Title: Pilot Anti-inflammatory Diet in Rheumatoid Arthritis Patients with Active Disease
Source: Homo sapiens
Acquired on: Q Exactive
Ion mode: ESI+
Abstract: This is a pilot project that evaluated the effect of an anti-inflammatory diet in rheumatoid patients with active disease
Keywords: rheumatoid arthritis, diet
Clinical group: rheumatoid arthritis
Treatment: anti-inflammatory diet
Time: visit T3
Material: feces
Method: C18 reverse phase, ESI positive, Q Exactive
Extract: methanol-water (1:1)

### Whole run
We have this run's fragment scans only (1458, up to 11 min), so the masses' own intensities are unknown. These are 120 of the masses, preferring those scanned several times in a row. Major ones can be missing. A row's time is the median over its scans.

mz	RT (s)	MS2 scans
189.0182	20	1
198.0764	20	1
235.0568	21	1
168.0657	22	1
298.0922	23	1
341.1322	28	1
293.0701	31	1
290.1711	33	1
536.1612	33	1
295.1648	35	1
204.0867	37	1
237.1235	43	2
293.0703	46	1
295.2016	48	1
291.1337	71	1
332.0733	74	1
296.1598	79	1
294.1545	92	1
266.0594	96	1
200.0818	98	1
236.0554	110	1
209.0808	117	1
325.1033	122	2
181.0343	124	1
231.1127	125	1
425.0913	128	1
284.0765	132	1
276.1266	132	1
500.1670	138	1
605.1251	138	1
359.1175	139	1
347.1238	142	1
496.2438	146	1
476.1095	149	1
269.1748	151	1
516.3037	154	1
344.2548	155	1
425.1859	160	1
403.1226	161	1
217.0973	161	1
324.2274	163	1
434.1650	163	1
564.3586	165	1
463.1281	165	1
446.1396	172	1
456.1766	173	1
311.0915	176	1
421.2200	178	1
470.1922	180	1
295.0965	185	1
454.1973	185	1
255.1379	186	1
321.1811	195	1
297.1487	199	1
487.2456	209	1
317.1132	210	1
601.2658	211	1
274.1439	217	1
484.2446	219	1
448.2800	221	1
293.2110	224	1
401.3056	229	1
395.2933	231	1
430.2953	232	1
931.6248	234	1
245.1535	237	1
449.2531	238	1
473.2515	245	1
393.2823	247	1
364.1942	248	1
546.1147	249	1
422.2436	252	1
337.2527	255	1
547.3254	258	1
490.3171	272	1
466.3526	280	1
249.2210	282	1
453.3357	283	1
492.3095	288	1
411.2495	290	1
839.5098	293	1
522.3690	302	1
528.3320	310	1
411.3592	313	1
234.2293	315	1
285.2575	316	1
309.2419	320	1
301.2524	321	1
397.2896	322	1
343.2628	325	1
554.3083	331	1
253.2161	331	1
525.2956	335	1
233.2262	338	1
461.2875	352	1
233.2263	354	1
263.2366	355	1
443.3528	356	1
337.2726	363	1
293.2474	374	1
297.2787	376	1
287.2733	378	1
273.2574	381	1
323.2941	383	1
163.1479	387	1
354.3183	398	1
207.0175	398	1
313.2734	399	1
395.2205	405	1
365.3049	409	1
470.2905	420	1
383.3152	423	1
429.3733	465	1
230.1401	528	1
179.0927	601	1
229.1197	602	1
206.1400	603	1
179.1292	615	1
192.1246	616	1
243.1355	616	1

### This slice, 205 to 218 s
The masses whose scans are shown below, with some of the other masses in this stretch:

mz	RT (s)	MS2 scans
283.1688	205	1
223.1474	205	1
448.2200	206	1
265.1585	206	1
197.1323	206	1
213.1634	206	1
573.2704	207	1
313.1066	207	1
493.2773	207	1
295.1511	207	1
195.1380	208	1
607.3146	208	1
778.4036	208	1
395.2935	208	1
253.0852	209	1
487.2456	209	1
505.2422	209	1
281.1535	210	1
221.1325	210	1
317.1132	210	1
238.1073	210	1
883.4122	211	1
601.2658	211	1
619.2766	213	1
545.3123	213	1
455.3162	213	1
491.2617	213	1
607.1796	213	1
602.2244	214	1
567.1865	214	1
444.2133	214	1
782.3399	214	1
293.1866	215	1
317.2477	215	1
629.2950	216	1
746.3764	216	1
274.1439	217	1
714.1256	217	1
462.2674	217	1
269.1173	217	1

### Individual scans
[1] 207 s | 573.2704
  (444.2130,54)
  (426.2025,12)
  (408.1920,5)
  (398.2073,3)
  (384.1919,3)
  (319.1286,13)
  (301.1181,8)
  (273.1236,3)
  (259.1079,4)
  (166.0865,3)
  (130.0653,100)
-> Best ion formula, uncertain: C32H37N4O6+.
Peaks: m/z 444.2130 C23H30N3O6+ | m/z 426.2025 C23H28N3O5+ | m/z 408.1920 C23H26N3O4+ | m/z 319.1286 C16H19N2O5+ | m/z 301.1181 C16H17N2O4+ | m/z 130.0653 C9H8N+

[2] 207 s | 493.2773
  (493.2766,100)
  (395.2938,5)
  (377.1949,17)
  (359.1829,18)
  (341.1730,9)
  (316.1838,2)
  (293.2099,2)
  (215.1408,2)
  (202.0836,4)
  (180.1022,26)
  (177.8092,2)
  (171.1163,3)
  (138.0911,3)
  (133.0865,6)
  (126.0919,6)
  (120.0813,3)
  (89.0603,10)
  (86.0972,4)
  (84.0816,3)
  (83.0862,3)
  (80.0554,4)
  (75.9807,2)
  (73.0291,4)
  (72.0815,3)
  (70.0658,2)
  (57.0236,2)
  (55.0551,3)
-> Small ions: 133.0865 C6H13O3+, 126.0919 C7H12NO+, 120.0813 C8H10N+, 89.0603 C4H9O2+, 86.0972 C5H12N+, 84.0816 C5H10N+, 83.0862 C6H11+, 73.0291 C3H5O2+, 72.0815 C4H10N+, 70.0658 C4H8N+.

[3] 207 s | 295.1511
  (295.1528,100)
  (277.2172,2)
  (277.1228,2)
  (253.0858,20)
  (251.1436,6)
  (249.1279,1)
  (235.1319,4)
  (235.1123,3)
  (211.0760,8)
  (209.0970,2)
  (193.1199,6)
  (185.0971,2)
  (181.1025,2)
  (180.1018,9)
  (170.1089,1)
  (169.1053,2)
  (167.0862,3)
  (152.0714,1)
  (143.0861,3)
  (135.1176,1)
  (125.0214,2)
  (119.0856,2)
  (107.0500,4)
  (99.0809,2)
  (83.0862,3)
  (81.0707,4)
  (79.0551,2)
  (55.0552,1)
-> Small ions: 167.0862 C13H11+, 143.0861 C11H11+, 135.1176 C10H15+, 119.0856 C9H11+, 99.0809 C6H11O+, 83.0862 C6H11+, 81.0707 C6H9+.

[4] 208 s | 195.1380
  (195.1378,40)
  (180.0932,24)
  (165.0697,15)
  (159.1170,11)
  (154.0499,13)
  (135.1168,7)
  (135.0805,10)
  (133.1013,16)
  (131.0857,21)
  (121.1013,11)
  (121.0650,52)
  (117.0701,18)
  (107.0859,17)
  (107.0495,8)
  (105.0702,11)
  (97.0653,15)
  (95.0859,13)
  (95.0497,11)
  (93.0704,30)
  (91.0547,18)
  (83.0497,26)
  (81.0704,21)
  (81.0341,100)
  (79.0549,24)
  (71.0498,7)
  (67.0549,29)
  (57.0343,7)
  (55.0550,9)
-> The ion is C12H19O2+.
Peaks: m/z 195.1378 C12H19O2+ precursor | m/z 159.1170 C12H15+ loss of 2 H2O | m/z 135.1168 C10H15+ loss of C2H4O2 | m/z 135.0805 C9H11O+ loss of C3H8O | m/z 133.1013 C10H13+ loss of C2H6O2 | m/z 131.0857 C10H11+ | m/z 121.1013 C9H13+ loss of C3H6O2 | m/z 121.0650 C8H9O+ loss of C4H10O | m/z 117.0701 C9H9+ | m/z 107.0859 C8H11+ loss of C4H8O2 | m/z 107.0495 C7H7O+ loss of C5H12O | m/z 105.0702 C8H9+ loss of C4H10O2 | m/z 97.0653 C6H9O+ loss of C6H10O | m/z 95.0859 C7H11+ | m/z 95.0497 C6H7O+ | m/z 93.0704 C7H9+ | m/z 91.0547 C7H7+ | m/z 83.0497 C5H7O+ | m/z 81.0704 C6H9+ | m/z 81.0341 C5H5O+ | m/z 79.0549 C6H7+ | m/z 71.0498 C4H7O+ | m/z 67.0549 C5H7+ | m/z 57.0343 C3H5O+ | m/z 55.0550 C4H7+

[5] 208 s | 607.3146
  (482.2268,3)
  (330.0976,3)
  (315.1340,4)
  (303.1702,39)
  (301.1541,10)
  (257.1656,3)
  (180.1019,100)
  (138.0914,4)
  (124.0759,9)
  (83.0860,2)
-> C33H43N4O7+; most likely C33H42N4O7 as [M+H]+. No structure assigned.
Peaks: m/z 315.1340 C17H19N2O4+ | m/z 303.1702 C17H23N2O3+ | m/z 301.1541 C17H21N2O3+ | m/z 180.1019 C10H14NO2+ | m/z 124.0759 C7H10NO+

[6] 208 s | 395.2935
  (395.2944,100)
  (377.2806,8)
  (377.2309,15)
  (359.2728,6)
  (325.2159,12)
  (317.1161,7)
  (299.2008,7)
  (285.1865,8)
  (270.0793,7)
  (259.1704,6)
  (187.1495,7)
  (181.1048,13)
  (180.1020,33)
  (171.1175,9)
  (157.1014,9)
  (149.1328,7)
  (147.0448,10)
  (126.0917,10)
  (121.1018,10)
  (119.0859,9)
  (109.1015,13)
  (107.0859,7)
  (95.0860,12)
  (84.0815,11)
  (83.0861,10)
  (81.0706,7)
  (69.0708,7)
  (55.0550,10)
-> Losses from the precursor: 2 H2O to 359.2728. Small ions: 171.1175 C13H15+, 157.1014 C12H13+, 149.1328 C11H17+, 126.0917 C7H12NO+, 121.1018 C9H13+, 119.0859 C9H11+, 109.1015 C8H13+, 107.0859 C8H11+, 95.0860 C7H11+, 84.0815 C5H10N+, 83.0861 C6H11+, 81.0706 C6H9+.

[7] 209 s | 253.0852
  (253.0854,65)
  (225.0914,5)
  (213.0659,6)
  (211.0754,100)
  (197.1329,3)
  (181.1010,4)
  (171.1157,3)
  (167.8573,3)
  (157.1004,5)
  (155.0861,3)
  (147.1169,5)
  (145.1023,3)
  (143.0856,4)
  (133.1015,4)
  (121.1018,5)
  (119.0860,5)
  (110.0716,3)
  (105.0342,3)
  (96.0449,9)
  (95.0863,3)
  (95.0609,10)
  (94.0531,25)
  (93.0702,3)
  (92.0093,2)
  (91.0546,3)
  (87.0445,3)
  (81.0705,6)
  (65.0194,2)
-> Losses from the precursor: C2H2O to 211.0754. Small ions: 96.0449 C5H6NO+, 95.0609 C5H7N2+, 81.0705 C6H9+. Tentative formulas, best first: C16H13O3+ 0.24; C11H14ClN4O+ 0.19.

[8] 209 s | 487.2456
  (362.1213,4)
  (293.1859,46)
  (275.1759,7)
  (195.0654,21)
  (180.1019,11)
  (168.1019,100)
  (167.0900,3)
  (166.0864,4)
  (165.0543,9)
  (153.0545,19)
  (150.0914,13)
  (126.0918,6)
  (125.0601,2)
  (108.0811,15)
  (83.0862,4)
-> Small ions: 153.0545 C8H9O3+, 150.0914 C9H12NO+, 126.0918 C7H12NO+, 108.0811 C7H10N+.

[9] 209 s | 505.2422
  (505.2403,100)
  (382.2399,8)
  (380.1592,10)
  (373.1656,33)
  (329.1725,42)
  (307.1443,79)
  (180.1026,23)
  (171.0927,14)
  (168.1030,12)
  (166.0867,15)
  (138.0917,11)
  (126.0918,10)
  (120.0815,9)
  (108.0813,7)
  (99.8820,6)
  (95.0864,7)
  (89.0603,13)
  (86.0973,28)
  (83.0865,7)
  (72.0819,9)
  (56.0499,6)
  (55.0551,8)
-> Small ions: 166.0867 C9H12NO2+, 138.0917 C8H12NO+, 126.0918 C7H12NO+, 120.0815 C8H10N+, 108.0813 C7H10N+, 89.0603 C4H9O2+, 56.0499 C3H6N+.

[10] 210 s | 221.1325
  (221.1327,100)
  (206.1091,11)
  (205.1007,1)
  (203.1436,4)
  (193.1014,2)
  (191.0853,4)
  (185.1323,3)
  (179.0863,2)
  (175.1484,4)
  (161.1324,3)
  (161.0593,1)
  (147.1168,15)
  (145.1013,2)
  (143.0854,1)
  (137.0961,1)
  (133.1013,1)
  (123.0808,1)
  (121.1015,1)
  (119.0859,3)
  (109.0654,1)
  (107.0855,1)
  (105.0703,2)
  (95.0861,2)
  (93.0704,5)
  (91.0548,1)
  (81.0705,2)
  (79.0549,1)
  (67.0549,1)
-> Best ion formula, uncertain: C17H17+.
Peaks: m/z 221.1327 C17H17+ precursor | m/z 206.1091 C16H14+• | m/z 205.1007 C16H13+ loss of CH4 | m/z 193.1014 C15H13+ loss of C2H4 | m/z 191.0853 C15H11+ loss of C2H6 | m/z 179.0863 C14H11+ loss of C3H6 | m/z 145.1013 C11H13+ loss of C6H4 | m/z 143.0854 C11H11+ loss of C6H6 | m/z 133.1013 C10H13+ loss of C7H4 | m/z 121.1015 C9H13+ | m/z 119.0859 C9H11+ | m/z 107.0855 C8H11+ | m/z 105.0703 C8H9+ | m/z 95.0861 C7H11+ | m/z 93.0704 C7H9+ | m/z 91.0548 C7H7+ | m/z 81.0705 C6H9+ | m/z 79.0549 C6H7+ | m/z 67.0549 C5H7+

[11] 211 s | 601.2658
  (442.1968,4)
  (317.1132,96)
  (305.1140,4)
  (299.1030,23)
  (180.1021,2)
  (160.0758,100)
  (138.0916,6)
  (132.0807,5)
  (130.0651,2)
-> C33H37N4O7+; most likely C33H36N4O7 as [M+H]+. No structure assigned.
Peaks: m/z 317.1132 C16H17N2O5+ | m/z 305.1140 C15H17N2O5+ | m/z 299.1030 C16H15N2O4+ | m/z 160.0758 C10H10NO+ | m/z 138.0916 C8H12NO+ | m/z 132.0807 C9H10N+

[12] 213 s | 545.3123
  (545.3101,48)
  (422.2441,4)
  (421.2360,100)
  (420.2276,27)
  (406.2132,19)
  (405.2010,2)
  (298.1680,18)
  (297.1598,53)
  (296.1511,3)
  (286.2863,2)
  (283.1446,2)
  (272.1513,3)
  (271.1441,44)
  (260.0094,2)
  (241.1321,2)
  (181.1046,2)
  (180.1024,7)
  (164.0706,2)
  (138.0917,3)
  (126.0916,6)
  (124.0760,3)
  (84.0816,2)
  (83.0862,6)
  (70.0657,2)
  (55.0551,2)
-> Small ions: 126.0916 C7H12NO+, 83.0862 C6H11+. Tentative formulas, best first: C32H41N4O4+ 0.11.

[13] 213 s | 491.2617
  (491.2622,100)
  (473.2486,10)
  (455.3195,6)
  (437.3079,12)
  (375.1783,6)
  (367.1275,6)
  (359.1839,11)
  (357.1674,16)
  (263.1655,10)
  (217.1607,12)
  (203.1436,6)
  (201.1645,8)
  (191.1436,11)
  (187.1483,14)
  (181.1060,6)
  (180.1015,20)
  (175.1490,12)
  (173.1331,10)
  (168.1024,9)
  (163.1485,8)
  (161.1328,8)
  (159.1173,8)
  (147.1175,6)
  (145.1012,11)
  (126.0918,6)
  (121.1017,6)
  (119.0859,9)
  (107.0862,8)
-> Small ions: 173.1331 C13H17+, 168.1024 C9H14NO2+, 163.1485 C12H19+, 161.1328 C12H17+, 159.1173 C12H15+, 147.1175 C11H15+, 145.1012 C11H13+, 126.0918 C7H12NO+, 121.1017 C9H13+, 119.0859 C9H11+, 107.0862 C8H11+.

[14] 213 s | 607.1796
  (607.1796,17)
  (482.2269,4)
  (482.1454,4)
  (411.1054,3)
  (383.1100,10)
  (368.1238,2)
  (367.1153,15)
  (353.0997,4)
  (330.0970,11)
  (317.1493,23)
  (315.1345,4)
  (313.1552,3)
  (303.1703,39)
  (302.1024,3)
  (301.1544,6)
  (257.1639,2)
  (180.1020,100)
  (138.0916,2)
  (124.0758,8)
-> Best ion formula, uncertain: C30H32NaO12+. Another ion of the same compound would help confirm this.

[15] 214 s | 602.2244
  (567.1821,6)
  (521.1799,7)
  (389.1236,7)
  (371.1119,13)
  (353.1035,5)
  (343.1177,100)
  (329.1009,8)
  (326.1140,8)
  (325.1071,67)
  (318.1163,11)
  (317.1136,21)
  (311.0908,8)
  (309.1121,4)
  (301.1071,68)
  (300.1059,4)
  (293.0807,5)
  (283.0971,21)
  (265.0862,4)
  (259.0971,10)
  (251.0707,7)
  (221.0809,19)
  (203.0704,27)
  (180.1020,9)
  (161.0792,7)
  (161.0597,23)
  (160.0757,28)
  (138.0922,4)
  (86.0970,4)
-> Best ion formula, uncertain: C30H36NO12+.
Peaks: m/z 521.1799 C29H29O9+ | m/z 389.1236 C20H21O8+ | m/z 371.1119 C20H19O7+ | m/z 353.1035 C20H17O6+ | m/z 343.1177 C19H19O6+ | m/z 325.1071 C19H17O5+ | m/z 311.0908 C18H15O5+ | m/z 309.1121 C19H17O4+ | m/z 301.1071 C17H17O5+ | m/z 293.0807 C18H13O4+ | m/z 283.0971 C17H15O4+ | m/z 259.0971 C15H15O4+ | m/z 251.0707 C16H11O3+ | m/z 221.0809 C12H13O4+ | m/z 203.0704 C12H11O3+ | m/z 180.1020 C10H14NO2+ | m/z 161.0597 C10H9O2+ | m/z 160.0757 C10H10NO+

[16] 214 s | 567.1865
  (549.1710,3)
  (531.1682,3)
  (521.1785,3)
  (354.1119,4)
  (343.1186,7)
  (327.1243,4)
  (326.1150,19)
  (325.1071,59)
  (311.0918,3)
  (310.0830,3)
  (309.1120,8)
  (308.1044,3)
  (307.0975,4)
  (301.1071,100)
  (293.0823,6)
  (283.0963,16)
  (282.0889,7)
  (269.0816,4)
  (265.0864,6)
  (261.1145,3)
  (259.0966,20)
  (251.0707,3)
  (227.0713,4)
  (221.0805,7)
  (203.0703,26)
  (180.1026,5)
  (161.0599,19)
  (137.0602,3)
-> Best ion formula, uncertain: C30H31O11+.
Peaks: m/z 343.1186 C19H19O6+ | m/z 326.1150 C19H18O5+• | m/z 325.1071 C19H17O5+ | m/z 309.1120 C19H17O4+ | m/z 301.1071 C17H17O5+ | m/z 293.0823 C18H13O4+ | m/z 283.0963 C17H15O4+ | m/z 269.0816 C16H13O4+ | m/z 265.0864 C17H13O3+ | m/z 259.0966 C15H15O4+ | m/z 221.0805 C12H13O4+ | m/z 203.0703 C12H11O3+ | m/z 161.0599 C10H9O2+

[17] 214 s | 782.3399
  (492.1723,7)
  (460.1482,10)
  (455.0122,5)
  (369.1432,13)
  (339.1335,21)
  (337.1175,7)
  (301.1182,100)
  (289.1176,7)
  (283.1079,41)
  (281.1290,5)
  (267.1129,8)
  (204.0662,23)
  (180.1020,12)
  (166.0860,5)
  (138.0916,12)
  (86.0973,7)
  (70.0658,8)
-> Small ions: 138.0916 C8H12NO+, 70.0658 C4H8N+.

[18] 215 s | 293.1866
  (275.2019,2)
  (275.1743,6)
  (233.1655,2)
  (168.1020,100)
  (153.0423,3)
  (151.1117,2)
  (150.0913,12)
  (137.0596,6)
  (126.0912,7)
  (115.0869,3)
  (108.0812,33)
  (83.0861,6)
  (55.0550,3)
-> The ion is C16H25N2O3+.
Peaks: m/z 168.1020 C9H14NO2+ | m/z 150.0913 C9H12NO+ | m/z 137.0596 C8H9O2+ | m/z 126.0912 C7H12NO+ | m/z 108.0812 C7H10N+ | m/z 83.0861 C6H11+

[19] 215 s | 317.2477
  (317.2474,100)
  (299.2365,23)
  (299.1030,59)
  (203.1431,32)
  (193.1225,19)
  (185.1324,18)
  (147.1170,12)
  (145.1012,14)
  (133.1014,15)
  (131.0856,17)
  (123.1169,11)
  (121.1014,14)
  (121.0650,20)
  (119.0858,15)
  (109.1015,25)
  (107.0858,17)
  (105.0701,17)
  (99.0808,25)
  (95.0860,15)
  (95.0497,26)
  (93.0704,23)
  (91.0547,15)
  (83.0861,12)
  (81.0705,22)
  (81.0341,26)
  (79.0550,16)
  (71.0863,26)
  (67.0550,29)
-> The ion is C21H33O2+.
Peaks: m/z 317.2474 C21H33O2+ precursor | m/z 299.2365 C21H31O+ loss of H2O | m/z 203.1431 C14H19O+ | m/z 193.1225 C12H17O2+ | m/z 185.1324 C14H17+ | m/z 147.1170 C11H15+ | m/z 145.1012 C11H13+ | m/z 133.1014 C10H13+ | m/z 131.0856 C10H11+ | m/z 123.1169 C9H15+ | m/z 121.1014 C9H13+ | m/z 121.0650 C8H9O+ | m/z 119.0858 C9H11+ | m/z 109.1015 C8H13+ | m/z 107.0858 C8H11+ | m/z 105.0701 C8H9+ | m/z 99.0808 C6H11O+ | m/z 95.0860 C7H11+ | m/z 95.0497 C6H7O+ | m/z 93.0704 C7H9+ | m/z 91.0547 C7H7+ | m/z 83.0861 C6H11+ | m/z 81.0705 C6H9+ | m/z 81.0341 C5H5O+ | m/z 79.0550 C6H7+ | m/z 71.0863 C5H11+ | m/z 67.0550 C5H7+

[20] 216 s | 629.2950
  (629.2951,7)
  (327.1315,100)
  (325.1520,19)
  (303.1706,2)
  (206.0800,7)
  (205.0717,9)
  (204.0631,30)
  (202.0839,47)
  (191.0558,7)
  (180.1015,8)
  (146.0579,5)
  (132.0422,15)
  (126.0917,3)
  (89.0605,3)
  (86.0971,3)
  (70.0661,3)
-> C33H42N4NaO7+; most likely C33H42N4O7 as [M+Na]+. No structure assigned. Class: Tetrapyrroles and derivatives.
Peaks: m/z 629.2951 C33H42N4NaO7+ precursor | m/z 204.0631 C9H11NNaO3+ | m/z 202.0839 C10H13NNaO2+ | m/z 180.1015 C10H14NO2+ | m/z 146.0579 C7H9NNaO+ | m/z 132.0422 C6H7NNaO+

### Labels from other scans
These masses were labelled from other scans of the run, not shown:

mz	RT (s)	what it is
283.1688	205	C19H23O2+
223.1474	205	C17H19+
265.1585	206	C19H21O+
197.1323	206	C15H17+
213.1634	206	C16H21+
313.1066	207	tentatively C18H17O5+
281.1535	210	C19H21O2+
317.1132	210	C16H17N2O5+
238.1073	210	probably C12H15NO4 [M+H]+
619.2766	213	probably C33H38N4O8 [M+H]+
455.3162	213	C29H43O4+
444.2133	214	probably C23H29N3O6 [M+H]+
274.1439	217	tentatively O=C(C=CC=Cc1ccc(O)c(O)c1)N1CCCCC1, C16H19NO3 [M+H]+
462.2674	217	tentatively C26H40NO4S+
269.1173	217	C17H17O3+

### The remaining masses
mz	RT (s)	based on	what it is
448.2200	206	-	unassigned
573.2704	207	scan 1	tentatively C32H37N4O6+
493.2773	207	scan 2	unassigned
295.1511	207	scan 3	unassigned
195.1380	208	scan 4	C12H19O2+
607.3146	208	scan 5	probably C33H42N4O7 [M+H]+
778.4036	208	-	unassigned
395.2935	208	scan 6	unassigned
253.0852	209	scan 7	unassigned
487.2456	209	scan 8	unassigned
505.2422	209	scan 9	unassigned
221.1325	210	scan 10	tentatively C17H17+
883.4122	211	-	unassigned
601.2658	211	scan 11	probably C33H36N4O7 [M+H]+
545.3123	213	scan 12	unassigned
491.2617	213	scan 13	unassigned
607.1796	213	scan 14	tentatively C30H32NaO12+
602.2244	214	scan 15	tentatively C30H36NO12+
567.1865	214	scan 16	tentatively C30H31O11+
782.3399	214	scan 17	unassigned
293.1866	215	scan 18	C16H25N2O3+
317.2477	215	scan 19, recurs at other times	C21H33O2+ (perhaps background, or a peak's tail)
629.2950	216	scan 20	probably C33H42N4O7 [M+Na]+
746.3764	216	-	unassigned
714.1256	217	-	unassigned